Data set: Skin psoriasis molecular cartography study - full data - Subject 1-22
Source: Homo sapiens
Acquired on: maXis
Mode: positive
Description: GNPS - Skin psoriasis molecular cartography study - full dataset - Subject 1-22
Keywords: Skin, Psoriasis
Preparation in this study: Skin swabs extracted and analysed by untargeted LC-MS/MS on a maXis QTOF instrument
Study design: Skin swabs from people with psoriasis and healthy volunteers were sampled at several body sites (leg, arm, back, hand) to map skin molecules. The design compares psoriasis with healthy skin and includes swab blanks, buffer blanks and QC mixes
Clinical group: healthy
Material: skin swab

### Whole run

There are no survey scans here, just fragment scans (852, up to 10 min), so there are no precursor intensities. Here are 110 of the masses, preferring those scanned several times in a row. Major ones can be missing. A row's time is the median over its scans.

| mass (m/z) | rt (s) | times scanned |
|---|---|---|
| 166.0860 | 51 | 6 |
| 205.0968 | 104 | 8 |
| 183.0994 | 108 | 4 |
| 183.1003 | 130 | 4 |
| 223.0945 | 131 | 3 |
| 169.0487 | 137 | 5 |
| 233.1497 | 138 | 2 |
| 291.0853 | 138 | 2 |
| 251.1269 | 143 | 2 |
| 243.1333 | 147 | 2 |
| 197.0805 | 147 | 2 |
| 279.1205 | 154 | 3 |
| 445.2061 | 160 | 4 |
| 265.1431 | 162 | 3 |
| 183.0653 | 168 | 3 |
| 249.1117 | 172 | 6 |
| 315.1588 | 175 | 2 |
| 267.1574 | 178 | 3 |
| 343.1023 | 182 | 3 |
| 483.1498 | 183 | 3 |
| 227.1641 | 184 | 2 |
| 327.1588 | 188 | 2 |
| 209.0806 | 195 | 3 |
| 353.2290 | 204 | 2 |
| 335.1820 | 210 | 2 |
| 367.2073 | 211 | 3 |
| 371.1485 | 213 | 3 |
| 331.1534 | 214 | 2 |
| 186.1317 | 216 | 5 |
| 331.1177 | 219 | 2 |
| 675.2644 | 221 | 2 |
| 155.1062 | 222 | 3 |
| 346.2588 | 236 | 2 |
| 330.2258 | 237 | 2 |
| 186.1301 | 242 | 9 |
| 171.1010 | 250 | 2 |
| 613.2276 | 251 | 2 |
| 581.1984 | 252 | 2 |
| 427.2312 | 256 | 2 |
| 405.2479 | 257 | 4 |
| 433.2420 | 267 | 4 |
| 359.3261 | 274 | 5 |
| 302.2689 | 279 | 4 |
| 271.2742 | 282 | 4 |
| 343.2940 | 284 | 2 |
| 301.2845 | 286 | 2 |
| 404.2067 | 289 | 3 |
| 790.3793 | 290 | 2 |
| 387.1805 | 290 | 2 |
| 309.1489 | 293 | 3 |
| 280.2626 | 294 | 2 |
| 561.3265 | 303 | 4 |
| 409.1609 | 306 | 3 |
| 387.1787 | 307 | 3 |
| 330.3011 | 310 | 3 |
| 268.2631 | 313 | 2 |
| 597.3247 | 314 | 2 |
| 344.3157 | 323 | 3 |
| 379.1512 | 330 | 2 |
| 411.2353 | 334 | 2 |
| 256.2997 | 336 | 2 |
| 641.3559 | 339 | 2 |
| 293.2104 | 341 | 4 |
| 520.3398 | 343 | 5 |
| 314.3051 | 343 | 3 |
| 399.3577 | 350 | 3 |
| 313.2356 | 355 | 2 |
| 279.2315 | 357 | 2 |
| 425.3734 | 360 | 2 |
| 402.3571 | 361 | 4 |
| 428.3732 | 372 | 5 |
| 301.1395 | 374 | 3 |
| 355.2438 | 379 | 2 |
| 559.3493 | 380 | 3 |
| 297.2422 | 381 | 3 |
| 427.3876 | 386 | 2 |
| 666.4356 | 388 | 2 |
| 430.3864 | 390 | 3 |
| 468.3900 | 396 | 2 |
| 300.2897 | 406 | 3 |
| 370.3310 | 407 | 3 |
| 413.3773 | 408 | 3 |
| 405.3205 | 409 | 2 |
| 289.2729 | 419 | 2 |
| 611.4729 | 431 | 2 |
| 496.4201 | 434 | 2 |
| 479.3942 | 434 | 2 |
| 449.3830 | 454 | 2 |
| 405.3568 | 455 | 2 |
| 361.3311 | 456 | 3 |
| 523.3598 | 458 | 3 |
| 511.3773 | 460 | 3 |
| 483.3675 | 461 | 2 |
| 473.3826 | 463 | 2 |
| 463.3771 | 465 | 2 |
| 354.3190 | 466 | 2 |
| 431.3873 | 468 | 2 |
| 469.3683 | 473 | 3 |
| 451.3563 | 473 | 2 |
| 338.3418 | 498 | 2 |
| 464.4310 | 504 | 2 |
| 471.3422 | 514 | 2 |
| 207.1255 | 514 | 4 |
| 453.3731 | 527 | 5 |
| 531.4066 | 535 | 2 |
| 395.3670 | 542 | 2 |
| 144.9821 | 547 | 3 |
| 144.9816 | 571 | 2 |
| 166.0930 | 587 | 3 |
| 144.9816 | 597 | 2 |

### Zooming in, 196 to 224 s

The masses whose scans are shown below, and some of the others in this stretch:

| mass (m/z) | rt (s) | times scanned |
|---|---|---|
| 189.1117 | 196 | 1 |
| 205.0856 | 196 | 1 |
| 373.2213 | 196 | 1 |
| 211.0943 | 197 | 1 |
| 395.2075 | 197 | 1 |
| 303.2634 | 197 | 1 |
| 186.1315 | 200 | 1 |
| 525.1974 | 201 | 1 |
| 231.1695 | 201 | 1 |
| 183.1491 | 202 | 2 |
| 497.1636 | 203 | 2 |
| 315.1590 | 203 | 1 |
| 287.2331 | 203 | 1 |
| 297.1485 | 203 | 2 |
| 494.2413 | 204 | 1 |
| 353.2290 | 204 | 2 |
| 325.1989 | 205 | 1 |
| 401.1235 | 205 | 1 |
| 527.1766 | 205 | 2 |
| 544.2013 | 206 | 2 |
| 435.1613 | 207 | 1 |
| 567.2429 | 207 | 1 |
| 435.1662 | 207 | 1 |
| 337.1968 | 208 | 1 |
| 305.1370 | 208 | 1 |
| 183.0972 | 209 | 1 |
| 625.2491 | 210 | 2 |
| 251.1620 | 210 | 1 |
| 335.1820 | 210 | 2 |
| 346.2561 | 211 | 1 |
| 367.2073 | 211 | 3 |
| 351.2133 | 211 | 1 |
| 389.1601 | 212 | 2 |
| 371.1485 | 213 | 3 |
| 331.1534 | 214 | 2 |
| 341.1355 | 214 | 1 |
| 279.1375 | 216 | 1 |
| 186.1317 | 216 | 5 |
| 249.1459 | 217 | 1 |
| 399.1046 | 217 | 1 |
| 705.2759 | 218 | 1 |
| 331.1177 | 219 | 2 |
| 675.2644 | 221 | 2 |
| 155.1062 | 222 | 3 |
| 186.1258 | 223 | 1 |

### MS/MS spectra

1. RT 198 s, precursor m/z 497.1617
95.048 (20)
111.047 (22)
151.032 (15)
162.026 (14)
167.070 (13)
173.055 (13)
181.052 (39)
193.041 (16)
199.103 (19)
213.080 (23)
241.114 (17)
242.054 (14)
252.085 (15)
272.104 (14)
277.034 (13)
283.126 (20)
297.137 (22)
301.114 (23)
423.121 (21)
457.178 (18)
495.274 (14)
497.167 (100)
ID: Tentative composition C23H29O12+. A better scan would help confirm this.

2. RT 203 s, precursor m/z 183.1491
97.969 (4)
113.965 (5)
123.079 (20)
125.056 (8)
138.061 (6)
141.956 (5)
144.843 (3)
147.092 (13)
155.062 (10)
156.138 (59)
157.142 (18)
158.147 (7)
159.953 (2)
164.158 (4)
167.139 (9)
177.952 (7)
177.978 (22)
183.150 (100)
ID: Tentative composition C10H19N2O+.

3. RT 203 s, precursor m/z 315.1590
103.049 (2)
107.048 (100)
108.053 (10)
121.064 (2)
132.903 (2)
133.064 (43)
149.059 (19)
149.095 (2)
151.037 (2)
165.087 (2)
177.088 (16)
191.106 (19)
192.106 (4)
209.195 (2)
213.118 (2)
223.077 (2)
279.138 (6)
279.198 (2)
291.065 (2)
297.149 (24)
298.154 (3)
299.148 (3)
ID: [M+H]+ of C19H22O4; best candidate, uncertain: Platyphyllonol, O=C(CCc1ccc(O)cc1)CC(O)CCc1ccc(O)cc1. Class: Diarylheptanoids.
Assigned peaks:
  107.048 C7H7O+
  133.064 C9H9O+ loss of C10H14O3
  149.059 C9H9O2+ loss of C10H14O2
  191.106 C12H15O2+ loss of C7H8O2
  279.138 C19H19O2+ loss of 2 H2O
  297.149 C19H21O3+ loss of H2O
Possible structures for C19H22O4 [M+H]+ (probability):
  Platyphyllonol, O=C(CCc1ccc(O)cc1)CC(O)CCc1ccc(O)cc1 (0.53)
  none of these (0.47)

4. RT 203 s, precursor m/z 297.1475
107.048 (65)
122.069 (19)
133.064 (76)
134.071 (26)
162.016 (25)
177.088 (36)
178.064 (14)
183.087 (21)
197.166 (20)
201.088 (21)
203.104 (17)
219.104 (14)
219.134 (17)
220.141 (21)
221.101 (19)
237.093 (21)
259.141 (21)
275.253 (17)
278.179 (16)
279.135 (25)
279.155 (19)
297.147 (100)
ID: Tentative composition C19H21O3+. A better scan would help confirm this. Some main peaks are unassigned, so the spectrum may be mixed.

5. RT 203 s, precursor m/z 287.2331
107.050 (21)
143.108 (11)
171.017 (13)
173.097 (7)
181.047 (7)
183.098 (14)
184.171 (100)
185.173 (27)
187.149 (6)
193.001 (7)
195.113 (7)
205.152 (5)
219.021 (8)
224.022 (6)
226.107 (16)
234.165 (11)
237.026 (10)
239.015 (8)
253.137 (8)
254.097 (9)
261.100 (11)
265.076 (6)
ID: Likely formula C15H30N2O3 ([M+H]+, ion C15H31N2O3+). A better scan would help confirm this.
Assigned peaks:
  107.050 C7H7O+
  143.108 C8H15O2+ loss of C7H16N2O
  184.171 C11H22NO+ loss of C4H9NO2
  187.149 C14H19+

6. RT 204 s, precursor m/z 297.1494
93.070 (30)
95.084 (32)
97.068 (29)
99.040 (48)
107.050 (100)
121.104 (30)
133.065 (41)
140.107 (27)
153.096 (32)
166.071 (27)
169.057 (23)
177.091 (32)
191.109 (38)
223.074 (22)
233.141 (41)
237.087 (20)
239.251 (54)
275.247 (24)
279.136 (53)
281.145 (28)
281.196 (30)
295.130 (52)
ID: Tentative composition C19H21O3+. Some main peaks are unassigned, so the spectrum may be mixed.

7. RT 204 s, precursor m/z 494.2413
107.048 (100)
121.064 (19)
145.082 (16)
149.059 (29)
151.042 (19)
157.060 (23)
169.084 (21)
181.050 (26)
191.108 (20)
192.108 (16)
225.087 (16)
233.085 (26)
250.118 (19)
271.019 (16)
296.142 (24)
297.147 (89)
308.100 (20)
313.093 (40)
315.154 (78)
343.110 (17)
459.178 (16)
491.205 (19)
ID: Ion formula C25H36NO9+; adduct and structure open. A better scan would help confirm this.
Assigned peaks:
  107.048 C7H7O+
  121.064 C8H9O+
  149.059 C9H9O2+
  181.050 C9H9O4+
  296.142 C19H20O3+•
  297.147 C19H21O3+ loss of C6H15NO6
  308.100 C11H18NO9+ loss of C14H18
  313.093 C14H17O8+ loss of C11H19NO

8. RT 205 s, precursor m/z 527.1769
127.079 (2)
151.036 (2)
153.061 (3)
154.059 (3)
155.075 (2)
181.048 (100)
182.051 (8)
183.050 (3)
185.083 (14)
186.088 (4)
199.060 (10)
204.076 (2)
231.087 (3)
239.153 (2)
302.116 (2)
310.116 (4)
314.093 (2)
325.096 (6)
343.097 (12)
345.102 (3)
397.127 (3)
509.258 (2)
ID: Likely formula C24H30O13 ([M+H]+, ion C24H31O13+). A better scan would help confirm this.
Assigned peaks:
  181.048 C9H9O4+
  199.060 C9H11O5+
Possible structures for C24H30O13 [M+H]+ (probability):
  COc1cc(C(=O)OCC2OC(Oc3cc(OC)c(OC)c(OC)c3)C(O)C(O)C2O)cc(OC)c1O (0.16)
  none of these (0.84)

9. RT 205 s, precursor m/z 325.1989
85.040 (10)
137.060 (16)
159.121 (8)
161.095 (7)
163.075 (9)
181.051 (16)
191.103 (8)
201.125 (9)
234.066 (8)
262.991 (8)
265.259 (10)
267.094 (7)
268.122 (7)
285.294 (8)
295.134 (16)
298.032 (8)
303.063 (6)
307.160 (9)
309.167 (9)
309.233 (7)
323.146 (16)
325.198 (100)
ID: Tentative composition C16H30NaO5+. A better scan would help confirm this.

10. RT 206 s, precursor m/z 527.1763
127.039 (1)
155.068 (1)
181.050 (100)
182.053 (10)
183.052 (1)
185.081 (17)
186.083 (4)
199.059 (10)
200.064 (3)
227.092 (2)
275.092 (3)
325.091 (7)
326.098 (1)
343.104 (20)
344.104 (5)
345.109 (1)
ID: Tentatively COc1cc(C(=O)OCC2OC(Oc3cc(OC)c(OC)c(OC)c3)C(O)C(O)C2O)cc(OC)c1O or a related isomer (C24H30O13, [M+H]+). Class: Tannins.
Assigned peaks:
  181.050 C9H9O4+
  185.081 C9H13O4+
  199.059 C9H11O5+
  325.091 C15H17O8+
  343.104 C15H19O9+ loss of C9H12O4
Possible structures for C24H30O13 [M+H]+ (probability):
  COc1cc(C(=O)OCC2OC(Oc3cc(OC)c(OC)c(OC)c3)C(O)C(O)C2O)cc(OC)c1O (0.12)
  COc1cc(OC)c(OC2OC(COC(=O)c3cc(OC)c(O)c(OC)c3)C(O)C(O)C2O)c(OC)c1 (in silico) (0.04)
  none of these (0.84)

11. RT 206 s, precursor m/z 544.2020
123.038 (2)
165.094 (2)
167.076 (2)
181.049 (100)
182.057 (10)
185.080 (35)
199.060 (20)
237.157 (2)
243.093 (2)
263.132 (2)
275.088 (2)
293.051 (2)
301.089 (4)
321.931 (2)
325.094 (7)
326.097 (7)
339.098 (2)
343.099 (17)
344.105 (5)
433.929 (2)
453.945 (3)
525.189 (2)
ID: Elutes with scan 10, and together they fit one molecule, C24H30O13, as [M+H]+ there and [M+NH4]+ here. Tentatively COc1cc(C(=O)OCC2OC(Oc3cc(OC)c(OC)c(OC)c3)C(O)C(O)C2O)cc(OC)c1O or a related isomer (C24H30O13, [M+NH4]+). Class: Tannins.
Assigned peaks:
  181.049 C9H9O4+
  185.080 C9H13O4+
  199.060 C9H11O5+
  325.094 C15H17O8+
Possible structures for C24H30O13 [M+NH4]+ (probability):
  COc1cc(C(=O)OCC2OC(Oc3cc(OC)c(OC)c(OC)c3)C(O)C(O)C2O)cc(OC)c1O (0.38)
  none of these (0.62)

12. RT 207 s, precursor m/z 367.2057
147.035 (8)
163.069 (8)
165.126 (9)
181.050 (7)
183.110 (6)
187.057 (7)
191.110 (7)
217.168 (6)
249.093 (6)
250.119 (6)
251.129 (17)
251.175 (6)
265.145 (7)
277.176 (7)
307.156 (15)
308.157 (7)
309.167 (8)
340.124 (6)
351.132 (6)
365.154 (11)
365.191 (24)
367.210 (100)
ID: Tentative composition C18H32NaO6+. A better scan would help confirm this.

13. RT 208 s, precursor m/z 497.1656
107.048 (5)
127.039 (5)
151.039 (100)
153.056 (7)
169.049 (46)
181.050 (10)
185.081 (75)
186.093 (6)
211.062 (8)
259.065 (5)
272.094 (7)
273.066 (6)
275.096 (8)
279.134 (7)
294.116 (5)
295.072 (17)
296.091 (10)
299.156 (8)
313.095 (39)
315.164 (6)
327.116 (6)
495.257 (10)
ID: Likely formula C23H28O12 ([M+H]+, ion C23H29O12+). Class: Tannins.
Assigned peaks:
  107.048 C7H7O+
  127.039 C6H7O3+
  151.039 C8H7O3+
  153.056 C8H9O3+
  169.049 C8H9O4+
  181.050 C9H9O4+
  185.081 C9H13O4+
  259.065 C7H15O10+
  275.096 C8H19O10+
Possible structures for C23H28O12 [M+H]+ (probability):
  COc1cc(C(=O)OCC2OC(Oc3cc(OC)c(OC)c(OC)c3)C(O)C(O)C2O)ccc1O (0.14)
  none of these (0.86)

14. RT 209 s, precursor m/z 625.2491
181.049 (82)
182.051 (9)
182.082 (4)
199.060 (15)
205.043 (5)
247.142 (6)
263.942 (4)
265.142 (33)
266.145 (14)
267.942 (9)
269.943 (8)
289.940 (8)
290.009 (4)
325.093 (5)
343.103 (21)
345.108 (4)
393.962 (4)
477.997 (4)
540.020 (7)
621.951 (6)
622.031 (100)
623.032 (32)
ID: Tentative composition C30H41O14+.
Assigned peaks:
  181.049 C9H9O4+
  199.060 C9H11O5+
  265.142 C15H21O4+
  325.093 C15H17O8+
  343.103 C15H19O9+

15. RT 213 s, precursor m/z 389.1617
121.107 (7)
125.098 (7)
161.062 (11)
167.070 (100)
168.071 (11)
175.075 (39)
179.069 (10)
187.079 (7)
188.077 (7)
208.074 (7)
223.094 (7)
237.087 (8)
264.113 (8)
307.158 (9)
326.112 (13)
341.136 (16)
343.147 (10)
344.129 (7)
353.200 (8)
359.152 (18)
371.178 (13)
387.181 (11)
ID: Likely formula C21H24O7 ([M+H]+, ion C21H25O7+). A better scan would help confirm this.
Assigned peaks:
  167.070 C9H11O3+
  175.075 C11H11O2+
  341.136 C20H21O5+ loss of CH4O2
Possible structures for C21H24O7 [M+H]+ (probability):
  Medioresil, COc1cc(C2OCC3C(c4cc(OC)c(O)c(OC)c4)OCC23)ccc1O (0.17)
  none of these (0.83)

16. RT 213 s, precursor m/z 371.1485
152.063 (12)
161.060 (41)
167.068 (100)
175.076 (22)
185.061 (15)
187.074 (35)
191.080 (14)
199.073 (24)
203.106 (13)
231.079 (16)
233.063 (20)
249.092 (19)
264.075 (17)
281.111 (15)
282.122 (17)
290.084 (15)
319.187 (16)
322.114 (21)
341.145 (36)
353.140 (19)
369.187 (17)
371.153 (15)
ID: Tentative composition C21H23O6+. Some main peaks are unassigned, so the spectrum may be mixed.

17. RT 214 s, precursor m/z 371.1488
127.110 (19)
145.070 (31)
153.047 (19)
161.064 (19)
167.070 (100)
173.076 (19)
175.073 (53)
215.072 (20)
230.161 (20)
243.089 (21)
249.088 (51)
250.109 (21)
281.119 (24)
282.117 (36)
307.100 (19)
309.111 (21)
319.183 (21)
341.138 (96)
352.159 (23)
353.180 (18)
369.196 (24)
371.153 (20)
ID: Tentative composition C21H23O6+. A better scan would help confirm this. Some main peaks are unassigned, so the spectrum may be mixed.

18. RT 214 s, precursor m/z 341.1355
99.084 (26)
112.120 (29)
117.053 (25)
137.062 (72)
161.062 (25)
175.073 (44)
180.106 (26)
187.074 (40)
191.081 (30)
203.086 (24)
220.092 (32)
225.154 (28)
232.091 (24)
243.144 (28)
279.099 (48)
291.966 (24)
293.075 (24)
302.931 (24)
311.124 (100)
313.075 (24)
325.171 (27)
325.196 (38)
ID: Mass differences fit CH2O to 311.124.

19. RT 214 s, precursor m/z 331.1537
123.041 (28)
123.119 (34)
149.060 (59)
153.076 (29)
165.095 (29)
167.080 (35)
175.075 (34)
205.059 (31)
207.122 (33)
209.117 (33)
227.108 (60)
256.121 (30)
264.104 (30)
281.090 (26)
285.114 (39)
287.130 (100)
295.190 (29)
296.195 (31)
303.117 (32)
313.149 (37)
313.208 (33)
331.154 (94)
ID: Likely formula C19H22O5 ([M+H]+, ion C19H23O5+). Some main peaks are unassigned, so the spectrum may be mixed.

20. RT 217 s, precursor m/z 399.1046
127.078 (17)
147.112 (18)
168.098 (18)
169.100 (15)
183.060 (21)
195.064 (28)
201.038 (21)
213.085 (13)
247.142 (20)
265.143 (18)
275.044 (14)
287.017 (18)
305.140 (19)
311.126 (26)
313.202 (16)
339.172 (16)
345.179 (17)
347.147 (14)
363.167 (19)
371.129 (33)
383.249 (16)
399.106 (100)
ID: Tentative composition C19H20NaO8+. Another ion of the same compound would help confirm this. Some main peaks are unassigned, so the spectrum may be mixed.

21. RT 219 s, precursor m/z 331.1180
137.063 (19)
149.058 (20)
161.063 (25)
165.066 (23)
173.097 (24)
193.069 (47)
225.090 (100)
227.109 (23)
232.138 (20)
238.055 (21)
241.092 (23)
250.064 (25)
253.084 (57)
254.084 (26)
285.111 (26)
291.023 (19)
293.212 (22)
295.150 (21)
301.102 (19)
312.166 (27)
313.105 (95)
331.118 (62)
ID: Tentative composition C18H19O6+. Some main peaks are unassigned, so the spectrum may be mixed.

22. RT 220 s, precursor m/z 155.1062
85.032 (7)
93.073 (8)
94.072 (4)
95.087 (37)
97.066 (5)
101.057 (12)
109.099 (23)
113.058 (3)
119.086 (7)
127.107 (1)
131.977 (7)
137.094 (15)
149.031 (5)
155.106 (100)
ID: Ion formula C9H15O2+; adduct and structure open. A better scan would help confirm this.

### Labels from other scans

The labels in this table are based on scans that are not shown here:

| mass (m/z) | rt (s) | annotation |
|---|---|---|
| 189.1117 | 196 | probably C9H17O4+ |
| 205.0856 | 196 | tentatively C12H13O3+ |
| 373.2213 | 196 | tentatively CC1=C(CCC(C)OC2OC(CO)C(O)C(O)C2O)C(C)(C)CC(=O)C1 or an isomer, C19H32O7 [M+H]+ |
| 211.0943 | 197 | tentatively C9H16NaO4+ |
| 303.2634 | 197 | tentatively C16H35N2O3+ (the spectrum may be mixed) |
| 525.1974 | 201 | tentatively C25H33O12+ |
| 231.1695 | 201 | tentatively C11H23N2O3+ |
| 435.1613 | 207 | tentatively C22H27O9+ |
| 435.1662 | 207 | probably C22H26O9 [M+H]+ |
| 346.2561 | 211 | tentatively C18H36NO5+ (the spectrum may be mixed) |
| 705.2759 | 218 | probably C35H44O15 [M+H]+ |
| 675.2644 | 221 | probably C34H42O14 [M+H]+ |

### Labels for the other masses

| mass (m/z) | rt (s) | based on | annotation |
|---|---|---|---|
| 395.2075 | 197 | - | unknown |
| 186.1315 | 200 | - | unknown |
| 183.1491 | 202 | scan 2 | tentatively C10H19N2O+ |
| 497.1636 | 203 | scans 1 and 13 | probably C23H28O12 [M+H]+ |
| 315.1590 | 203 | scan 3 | tentatively Platyphyllonol, C19H22O4 [M+H]+ |
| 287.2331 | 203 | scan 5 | probably C15H30N2O3 [M+H]+ |
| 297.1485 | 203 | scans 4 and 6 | tentatively C19H21O3+ (the spectrum may be mixed) |
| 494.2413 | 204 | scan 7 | probably C25H36NO9+ |
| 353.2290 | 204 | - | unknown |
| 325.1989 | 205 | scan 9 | tentatively C16H30NaO5+ |
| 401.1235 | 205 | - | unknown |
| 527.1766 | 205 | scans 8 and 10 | tentatively COc1cc(C(=O)OCC2OC(Oc3cc(OC)c(OC)c(OC)c3)C(O)C(O)C2O)cc(OC)c1O or an isomer, C24H30O13 [M+H]+ |
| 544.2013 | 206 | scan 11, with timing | probably [M+NH4]+ of the molecule that gives 527.1766 (C24H30O13) |
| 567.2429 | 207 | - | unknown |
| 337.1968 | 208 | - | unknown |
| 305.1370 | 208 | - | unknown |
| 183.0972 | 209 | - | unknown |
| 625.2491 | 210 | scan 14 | tentatively C30H41O14+ |
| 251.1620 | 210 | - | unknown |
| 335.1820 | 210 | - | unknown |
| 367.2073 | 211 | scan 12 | tentatively C18H32NaO6+ |
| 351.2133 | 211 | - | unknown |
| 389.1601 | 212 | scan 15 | probably C21H24O7 [M+H]+ |
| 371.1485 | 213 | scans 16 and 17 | tentatively C21H23O6+ (the spectrum may be mixed) |
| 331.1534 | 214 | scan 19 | probably C19H22O5 [M+H]+ (the spectrum may be mixed) |
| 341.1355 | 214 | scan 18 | unknown |
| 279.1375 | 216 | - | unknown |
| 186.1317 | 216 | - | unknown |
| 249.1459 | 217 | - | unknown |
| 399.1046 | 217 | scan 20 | tentatively C19H20NaO8+ (the spectrum may be mixed) |
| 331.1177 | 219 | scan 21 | tentatively C18H19O6+ (the spectrum may be mixed) |
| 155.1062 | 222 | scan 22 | probably C9H15O2+ |
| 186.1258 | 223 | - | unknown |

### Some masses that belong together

- At 205 s, 2 masses probably come from one molecule, tentatively COc1cc(C(=O)OCC2OC(Oc3cc(OC)c(OC)c(OC)c3)C(O)C(O)C2O)cc(OC)c1O or an isomer (C24H30O13): 527.1766 [M+H]+ and 544.2013 [M+NH4]+.